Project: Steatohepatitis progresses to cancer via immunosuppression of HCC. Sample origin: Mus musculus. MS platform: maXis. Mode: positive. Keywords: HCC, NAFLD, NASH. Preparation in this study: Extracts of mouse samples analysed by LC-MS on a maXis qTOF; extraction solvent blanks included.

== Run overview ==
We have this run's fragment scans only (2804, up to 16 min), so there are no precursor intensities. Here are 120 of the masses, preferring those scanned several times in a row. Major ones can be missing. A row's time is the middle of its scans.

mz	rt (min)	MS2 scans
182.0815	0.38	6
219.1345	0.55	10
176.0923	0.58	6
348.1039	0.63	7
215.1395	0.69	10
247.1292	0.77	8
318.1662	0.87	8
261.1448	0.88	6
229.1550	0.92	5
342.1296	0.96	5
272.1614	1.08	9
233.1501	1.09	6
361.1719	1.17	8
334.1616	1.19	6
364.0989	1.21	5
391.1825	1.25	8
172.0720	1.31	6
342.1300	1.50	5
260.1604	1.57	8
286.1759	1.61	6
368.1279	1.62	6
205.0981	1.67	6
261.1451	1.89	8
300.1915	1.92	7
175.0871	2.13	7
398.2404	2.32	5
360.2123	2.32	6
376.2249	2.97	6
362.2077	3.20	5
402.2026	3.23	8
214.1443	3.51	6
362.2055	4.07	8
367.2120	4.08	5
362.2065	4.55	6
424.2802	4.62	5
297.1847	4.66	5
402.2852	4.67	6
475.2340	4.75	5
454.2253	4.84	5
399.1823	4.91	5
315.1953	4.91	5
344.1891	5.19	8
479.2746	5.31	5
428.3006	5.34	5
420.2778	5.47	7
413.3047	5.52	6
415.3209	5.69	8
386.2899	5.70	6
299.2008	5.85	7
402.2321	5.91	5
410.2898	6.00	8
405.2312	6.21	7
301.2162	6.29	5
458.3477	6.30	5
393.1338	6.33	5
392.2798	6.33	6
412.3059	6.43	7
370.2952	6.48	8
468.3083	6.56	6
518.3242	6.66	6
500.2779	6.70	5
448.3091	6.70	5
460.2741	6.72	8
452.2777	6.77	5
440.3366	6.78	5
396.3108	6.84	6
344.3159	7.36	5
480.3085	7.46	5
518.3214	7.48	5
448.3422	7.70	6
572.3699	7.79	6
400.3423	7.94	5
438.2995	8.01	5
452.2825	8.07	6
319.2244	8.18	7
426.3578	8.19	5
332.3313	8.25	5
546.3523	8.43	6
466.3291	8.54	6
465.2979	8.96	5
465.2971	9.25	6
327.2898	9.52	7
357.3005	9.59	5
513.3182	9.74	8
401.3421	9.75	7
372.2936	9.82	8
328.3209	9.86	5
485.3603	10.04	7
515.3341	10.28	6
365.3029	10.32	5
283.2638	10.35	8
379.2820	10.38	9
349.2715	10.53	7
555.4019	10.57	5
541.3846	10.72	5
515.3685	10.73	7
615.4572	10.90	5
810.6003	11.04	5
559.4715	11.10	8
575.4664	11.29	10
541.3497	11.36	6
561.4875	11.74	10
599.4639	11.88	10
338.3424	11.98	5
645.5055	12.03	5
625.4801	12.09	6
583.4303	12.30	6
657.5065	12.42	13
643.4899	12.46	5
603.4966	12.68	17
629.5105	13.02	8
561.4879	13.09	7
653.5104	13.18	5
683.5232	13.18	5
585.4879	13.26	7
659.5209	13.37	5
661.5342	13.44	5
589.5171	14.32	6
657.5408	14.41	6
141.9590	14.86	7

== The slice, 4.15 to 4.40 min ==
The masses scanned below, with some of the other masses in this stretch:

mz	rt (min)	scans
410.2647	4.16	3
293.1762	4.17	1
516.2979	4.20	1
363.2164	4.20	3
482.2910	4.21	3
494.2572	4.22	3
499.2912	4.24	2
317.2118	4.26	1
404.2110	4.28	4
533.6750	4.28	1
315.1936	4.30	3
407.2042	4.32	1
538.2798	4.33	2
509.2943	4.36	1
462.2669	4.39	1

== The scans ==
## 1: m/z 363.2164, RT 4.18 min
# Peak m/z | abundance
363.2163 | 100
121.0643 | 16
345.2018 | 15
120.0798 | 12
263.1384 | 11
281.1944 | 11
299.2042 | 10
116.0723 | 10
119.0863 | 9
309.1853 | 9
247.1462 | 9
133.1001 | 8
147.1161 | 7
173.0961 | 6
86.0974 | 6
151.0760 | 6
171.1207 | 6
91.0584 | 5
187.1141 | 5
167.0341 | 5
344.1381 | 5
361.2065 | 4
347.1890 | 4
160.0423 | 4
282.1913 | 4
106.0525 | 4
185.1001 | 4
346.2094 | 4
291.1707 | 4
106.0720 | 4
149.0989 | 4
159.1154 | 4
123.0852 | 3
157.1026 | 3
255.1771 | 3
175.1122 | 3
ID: Losses from the precursor: 3 H2O to 309.1853. Small ions: 151.0760 C9H11O2+, 147.1161 C11H15+, 119.0863 C9H11+.

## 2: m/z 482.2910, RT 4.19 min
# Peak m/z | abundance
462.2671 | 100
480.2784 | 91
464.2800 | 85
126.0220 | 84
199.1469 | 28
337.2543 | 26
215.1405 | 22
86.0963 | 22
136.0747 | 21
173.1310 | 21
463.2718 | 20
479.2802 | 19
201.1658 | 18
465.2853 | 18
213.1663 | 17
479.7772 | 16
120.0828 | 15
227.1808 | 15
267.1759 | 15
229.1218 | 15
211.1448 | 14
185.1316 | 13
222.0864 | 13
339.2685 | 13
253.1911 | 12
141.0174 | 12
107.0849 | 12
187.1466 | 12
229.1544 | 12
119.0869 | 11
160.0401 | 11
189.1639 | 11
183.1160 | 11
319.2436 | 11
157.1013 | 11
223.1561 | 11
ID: Losses from the precursor: H2O to 464.2800. Small ions: 157.1013 C12H13+, 107.0849 C8H11+, 86.0963 C5H12N+. Commonly read as 86.0963 (leucine or isoleucine immonium), though other structures fit.

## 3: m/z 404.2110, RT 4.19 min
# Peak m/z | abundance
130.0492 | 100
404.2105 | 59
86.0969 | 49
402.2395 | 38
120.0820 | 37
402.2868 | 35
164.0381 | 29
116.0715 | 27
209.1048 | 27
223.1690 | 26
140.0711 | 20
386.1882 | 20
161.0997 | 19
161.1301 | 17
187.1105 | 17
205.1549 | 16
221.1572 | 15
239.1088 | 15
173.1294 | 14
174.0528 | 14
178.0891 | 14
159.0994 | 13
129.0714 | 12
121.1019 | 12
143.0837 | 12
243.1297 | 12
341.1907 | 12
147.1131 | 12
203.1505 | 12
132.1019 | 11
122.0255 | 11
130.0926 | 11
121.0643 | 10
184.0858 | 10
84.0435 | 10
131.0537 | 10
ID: Best ion formula, uncertain: C19H34NO6S+. This scan alone may not settle the call. (p = 0.61).
Assigned peaks:
404.2105 precursor
223.1690 C14H23O2+
221.1572 C11H25O2S+
209.1048 C11H15NO3+•
178.0891 C7H16NO2S+
164.0381 C5H10NO3S+
161.0997 C8H17OS+
140.0711 C7H10NO2+
132.1019 C6H14NO2+
130.0492 C5H8NO3+
121.1019 C9H13+
121.0643 C8H9O+
116.0715 C5H10NO2+
86.0969 C5H12N+
84.0435 C4H6NO+

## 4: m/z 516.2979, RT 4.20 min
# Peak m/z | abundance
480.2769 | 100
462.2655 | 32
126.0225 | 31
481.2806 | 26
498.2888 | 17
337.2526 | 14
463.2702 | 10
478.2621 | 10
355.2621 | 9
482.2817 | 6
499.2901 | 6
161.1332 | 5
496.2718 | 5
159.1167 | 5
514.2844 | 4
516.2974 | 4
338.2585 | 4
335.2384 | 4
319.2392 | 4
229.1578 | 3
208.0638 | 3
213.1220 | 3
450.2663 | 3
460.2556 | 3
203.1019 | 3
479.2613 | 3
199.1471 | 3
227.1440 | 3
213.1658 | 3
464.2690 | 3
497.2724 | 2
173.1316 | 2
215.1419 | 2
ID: Formula C26H45NO7S, ion [M+H]+. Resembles taurohyocholic acid (CC(CCC(=O)NCCS(=O)(=O)O)C1CCC2C3C(O)C(O)C4CC(O)CCC4(C)C3CCC12C) but not peak for peak; possibly an isomer.
Assigned peaks:
516.2974 precursor
498.2888 C26H44NO6S+ loss of H2O
480.2769 C26H42NO5S+ loss of 2 H2O
450.2663 C25H40NO4S+
355.2621 C24H35O2+
337.2526 C24H33O+
126.0225 C2H8NO3S+

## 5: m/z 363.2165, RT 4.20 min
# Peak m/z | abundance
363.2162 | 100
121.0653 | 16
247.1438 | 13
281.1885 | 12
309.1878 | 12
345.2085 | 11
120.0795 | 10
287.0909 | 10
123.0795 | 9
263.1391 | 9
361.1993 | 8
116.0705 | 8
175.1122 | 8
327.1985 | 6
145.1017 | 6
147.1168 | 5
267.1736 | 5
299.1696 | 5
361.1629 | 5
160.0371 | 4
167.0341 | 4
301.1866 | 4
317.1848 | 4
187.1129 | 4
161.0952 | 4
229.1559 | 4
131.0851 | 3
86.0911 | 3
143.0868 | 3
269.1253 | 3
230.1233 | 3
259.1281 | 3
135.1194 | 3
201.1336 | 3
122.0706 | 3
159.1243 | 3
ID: Small ions: 147.1168 C11H15+, 145.1017 C11H13+, 131.0851 C10H11+, 121.0653 C8H9O+, 116.0705 C5H10NO2+.

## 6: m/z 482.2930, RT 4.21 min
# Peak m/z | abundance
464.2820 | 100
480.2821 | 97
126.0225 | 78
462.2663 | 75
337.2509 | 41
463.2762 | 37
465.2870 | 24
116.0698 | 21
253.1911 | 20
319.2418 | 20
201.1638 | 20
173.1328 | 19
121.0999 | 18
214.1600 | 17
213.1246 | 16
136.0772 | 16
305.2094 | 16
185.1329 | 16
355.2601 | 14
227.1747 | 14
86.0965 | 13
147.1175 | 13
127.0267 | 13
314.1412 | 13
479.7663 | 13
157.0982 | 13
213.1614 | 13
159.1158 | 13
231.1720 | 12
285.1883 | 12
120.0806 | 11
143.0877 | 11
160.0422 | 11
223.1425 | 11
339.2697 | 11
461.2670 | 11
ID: Best ion formula, uncertain: C26H44NO5S+. This ion alone may not settle the call.

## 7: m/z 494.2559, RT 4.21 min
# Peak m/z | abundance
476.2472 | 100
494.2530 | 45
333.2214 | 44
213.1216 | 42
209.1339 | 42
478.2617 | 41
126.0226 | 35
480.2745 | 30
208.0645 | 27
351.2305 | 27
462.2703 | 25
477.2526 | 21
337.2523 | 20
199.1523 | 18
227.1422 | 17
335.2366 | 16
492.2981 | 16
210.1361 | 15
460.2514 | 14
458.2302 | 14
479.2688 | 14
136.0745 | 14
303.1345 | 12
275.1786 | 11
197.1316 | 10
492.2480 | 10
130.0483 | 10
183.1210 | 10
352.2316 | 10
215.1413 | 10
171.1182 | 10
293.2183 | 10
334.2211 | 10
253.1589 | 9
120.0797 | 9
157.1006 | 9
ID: Best ion formula, uncertain: C26H40NO6S+.

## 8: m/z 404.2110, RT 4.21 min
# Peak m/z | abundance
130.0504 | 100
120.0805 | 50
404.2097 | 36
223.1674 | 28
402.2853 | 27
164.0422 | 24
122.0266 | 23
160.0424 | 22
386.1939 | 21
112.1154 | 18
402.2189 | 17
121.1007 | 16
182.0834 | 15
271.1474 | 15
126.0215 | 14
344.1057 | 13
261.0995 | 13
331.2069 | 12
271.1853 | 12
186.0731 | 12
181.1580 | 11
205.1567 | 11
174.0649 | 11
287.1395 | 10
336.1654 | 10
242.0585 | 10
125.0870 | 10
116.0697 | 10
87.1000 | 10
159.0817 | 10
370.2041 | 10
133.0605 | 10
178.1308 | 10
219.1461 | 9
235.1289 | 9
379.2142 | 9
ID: Best ion formula, uncertain: C19H34NO6S+. This scan alone may not settle the call.

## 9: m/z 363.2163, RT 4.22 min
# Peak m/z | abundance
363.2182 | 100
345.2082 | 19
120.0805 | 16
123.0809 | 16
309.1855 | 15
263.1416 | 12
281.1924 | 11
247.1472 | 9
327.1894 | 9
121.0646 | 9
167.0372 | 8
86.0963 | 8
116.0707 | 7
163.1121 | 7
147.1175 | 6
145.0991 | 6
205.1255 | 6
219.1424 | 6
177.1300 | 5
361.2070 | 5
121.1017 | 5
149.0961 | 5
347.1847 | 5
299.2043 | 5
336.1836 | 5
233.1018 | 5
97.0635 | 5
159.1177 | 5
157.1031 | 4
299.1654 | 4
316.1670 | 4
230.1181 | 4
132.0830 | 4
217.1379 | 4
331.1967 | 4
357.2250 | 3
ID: Losses from the precursor: 3 H2O to 309.1855. Small ions: 163.1121 C11H15O+, 159.1177 C12H15+, 149.0961 C10H13O+, 147.1175 C11H15+, 123.0809 C8H11O+, 121.1017 C9H13+, 120.0805 C8H10N+, 116.0707 C5H10NO2+, 86.0963 C5H12N+. Commonly read as 120.0805 (phenylalanine immonium), 86.0963 (leucine or isoleucine immonium), though other structures fit.

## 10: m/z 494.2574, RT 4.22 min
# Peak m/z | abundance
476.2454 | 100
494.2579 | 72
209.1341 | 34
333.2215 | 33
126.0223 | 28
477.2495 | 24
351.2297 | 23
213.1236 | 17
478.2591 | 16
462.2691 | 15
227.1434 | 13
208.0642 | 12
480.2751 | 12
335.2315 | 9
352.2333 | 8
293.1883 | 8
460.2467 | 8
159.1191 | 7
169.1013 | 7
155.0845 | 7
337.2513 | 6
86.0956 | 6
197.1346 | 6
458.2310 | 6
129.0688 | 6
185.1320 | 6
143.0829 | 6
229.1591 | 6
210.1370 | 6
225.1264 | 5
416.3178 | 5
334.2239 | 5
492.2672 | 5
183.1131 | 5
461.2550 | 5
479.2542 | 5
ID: The ion is C26H40NO6S+. This scan alone may not settle the call. (p = 0.92).
Assigned peaks:
494.2579 precursor
476.2454 C26H38NO5S+ loss of H2O
337.2513 C24H33O+
333.2215 C24H29O+
229.1591 C16H21O+
227.1434 C16H19O+
208.0642 C7H14NO4S+
185.1320 C14H17+
169.1013 C13H13+
126.0223 C2H8NO3S+
86.0956 C5H12N+

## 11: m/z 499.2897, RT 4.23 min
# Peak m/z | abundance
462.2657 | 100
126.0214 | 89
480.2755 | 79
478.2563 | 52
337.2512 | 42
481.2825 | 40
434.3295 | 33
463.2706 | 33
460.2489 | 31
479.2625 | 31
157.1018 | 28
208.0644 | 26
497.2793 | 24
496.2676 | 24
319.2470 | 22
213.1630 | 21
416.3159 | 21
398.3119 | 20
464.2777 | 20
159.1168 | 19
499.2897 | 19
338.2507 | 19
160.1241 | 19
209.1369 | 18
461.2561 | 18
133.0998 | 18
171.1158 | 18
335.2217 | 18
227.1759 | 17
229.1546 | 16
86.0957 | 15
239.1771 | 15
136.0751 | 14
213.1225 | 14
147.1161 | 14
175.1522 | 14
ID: Small ions: 159.1168 C12H15+, 157.1018 C12H13+, 86.0957 C5H12N+.

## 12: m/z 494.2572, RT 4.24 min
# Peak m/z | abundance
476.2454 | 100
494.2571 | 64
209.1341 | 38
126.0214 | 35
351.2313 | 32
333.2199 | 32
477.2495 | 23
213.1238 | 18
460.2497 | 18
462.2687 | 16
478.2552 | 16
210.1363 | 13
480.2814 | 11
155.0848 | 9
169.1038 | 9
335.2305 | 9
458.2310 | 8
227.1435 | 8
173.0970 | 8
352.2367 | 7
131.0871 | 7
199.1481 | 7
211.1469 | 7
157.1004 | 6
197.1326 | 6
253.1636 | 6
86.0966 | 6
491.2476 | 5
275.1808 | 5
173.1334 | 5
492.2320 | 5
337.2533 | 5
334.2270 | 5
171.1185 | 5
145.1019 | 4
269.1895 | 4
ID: Best ion formula, uncertain: C26H40NO6S+. (p = 0.82). Likely class: Steroids and steroid derivatives.
Assigned peaks:
494.2571 precursor
476.2454 C26H38NO5S+ loss of H2O
351.2313 C24H31O2+
337.2533 C24H33O+
333.2199 C24H29O+
269.1895 C19H25O+
253.1636 C11H25O6+
227.1435 C16H19O+
199.1481 C15H19+
197.1326 C15H17+
173.1334 C13H17+
173.0970 C12H13O+
169.1038 C10H17S+
157.1004 C12H13+
155.0848 C12H11+
145.1019 C11H13+
126.0214 C2H8NO3S+
86.0966 C5H12N+

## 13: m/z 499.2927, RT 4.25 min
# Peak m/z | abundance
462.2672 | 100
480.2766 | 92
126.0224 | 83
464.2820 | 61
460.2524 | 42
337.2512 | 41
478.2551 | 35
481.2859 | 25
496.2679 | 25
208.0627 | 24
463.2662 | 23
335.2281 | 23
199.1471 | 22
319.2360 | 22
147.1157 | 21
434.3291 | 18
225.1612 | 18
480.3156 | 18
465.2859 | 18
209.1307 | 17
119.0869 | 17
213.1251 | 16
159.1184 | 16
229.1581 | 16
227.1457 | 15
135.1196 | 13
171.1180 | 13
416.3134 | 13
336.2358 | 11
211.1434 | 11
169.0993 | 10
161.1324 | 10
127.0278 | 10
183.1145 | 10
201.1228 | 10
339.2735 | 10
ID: Best ion formula, uncertain: C26H44NO6S+. What was isolated is the M+1 isotope of that ion.

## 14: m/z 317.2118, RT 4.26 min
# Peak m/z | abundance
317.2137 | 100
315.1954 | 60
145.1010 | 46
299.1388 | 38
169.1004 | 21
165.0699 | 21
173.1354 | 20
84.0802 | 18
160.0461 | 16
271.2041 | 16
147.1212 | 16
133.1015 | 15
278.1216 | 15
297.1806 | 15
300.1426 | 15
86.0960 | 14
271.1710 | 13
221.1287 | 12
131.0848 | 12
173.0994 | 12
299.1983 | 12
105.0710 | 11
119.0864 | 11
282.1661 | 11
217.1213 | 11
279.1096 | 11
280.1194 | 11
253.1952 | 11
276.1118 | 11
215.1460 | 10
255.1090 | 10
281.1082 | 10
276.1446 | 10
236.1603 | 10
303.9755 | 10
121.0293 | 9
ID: Losses from the precursor: C2H6O to 271.1710, CH2O2 + H2O to 253.1952. Small ions: 145.1010 C11H13+, 133.1015 C10H13+, 86.0960 C5H12N+, 84.0802 C5H10N+. Commonly read as 86.0960 (leucine or isoleucine immonium), 84.0802 (lysine or pipecolate immonium), though other structures fit.

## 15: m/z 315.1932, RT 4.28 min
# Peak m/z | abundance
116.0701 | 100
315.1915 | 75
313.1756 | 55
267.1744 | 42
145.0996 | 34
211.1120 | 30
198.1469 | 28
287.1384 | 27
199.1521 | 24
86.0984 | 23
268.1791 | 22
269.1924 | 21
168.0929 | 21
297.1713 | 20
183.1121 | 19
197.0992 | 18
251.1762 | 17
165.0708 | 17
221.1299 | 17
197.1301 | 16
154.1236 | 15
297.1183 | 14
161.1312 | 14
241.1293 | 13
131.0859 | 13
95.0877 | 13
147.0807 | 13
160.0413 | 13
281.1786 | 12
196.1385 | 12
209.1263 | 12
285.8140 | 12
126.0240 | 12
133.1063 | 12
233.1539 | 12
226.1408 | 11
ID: Small ions: 131.0859 C10H11+.

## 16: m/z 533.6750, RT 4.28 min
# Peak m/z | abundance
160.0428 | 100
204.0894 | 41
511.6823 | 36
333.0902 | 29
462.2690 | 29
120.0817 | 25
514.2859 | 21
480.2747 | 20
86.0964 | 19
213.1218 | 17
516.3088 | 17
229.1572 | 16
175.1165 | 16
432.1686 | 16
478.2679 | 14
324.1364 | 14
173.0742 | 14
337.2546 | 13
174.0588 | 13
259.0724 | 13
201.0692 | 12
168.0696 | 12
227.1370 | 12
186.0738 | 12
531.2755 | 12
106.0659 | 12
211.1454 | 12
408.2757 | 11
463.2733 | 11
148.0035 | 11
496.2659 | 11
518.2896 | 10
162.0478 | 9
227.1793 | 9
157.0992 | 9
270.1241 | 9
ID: Small ions: 106.0659 C7H8N+, 86.0964 C5H12N+. Commonly read as 86.0964 (leucine or isoleucine immonium), though other structures fit.

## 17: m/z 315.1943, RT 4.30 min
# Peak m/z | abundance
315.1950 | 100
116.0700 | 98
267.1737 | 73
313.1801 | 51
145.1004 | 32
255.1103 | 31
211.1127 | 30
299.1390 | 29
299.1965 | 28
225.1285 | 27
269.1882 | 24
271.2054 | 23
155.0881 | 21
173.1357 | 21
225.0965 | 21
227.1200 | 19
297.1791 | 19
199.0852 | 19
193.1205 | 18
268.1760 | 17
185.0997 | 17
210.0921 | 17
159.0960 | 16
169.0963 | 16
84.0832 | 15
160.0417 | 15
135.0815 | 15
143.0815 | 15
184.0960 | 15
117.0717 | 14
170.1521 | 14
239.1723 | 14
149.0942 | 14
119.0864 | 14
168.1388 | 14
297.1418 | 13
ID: The ion is C20H27O3+. This scan alone may not settle the call. Much of the strong signal is not assigned to this ion.

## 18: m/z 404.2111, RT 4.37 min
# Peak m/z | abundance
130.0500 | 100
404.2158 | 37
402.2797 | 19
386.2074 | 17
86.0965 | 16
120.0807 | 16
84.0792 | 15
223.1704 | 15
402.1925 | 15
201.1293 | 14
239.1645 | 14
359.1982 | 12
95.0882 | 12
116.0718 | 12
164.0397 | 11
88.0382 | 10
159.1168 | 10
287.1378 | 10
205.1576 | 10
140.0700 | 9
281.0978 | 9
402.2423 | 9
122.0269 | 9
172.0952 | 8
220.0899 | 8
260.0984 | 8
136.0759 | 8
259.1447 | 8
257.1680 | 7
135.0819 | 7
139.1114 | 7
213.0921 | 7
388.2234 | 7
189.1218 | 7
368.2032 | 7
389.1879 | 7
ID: Best ion formula, uncertain: C19H34NO6S+. This scan alone may not settle the call. (p = 0.81).
Assigned peaks:
287.1378 C13H21NO6+•
239.1645 C14H23O3+
223.1704 C14H23O2+
213.0921 C14H13O2+
159.1168 C12H15+
140.0700 C7H10NO2+
139.1114 C9H15O+
136.0759 C8H10NO+
130.0500 C5H8NO3+
122.0269 C3H8NO2S+
120.0807 C8H10N+
86.0965 C5H12N+

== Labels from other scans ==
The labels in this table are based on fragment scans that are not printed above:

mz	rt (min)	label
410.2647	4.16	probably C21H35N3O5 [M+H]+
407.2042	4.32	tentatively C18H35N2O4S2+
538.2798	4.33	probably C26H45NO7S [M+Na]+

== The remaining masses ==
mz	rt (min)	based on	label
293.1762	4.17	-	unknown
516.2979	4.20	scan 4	tentatively taurohyocholic acid or an isomer, C26H45NO7S [M+H]+
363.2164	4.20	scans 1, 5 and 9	unknown
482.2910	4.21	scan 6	tentatively C26H44NO5S+
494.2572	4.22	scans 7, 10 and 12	tentatively C26H40NO6S+
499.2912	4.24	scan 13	perhaps an isotope peak of C26H44NO6S+
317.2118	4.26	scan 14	unknown
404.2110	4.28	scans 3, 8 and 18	tentatively C19H34NO6S+
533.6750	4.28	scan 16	unknown
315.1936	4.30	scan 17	probably C20H27O3+ (the spectrum may be mixed)
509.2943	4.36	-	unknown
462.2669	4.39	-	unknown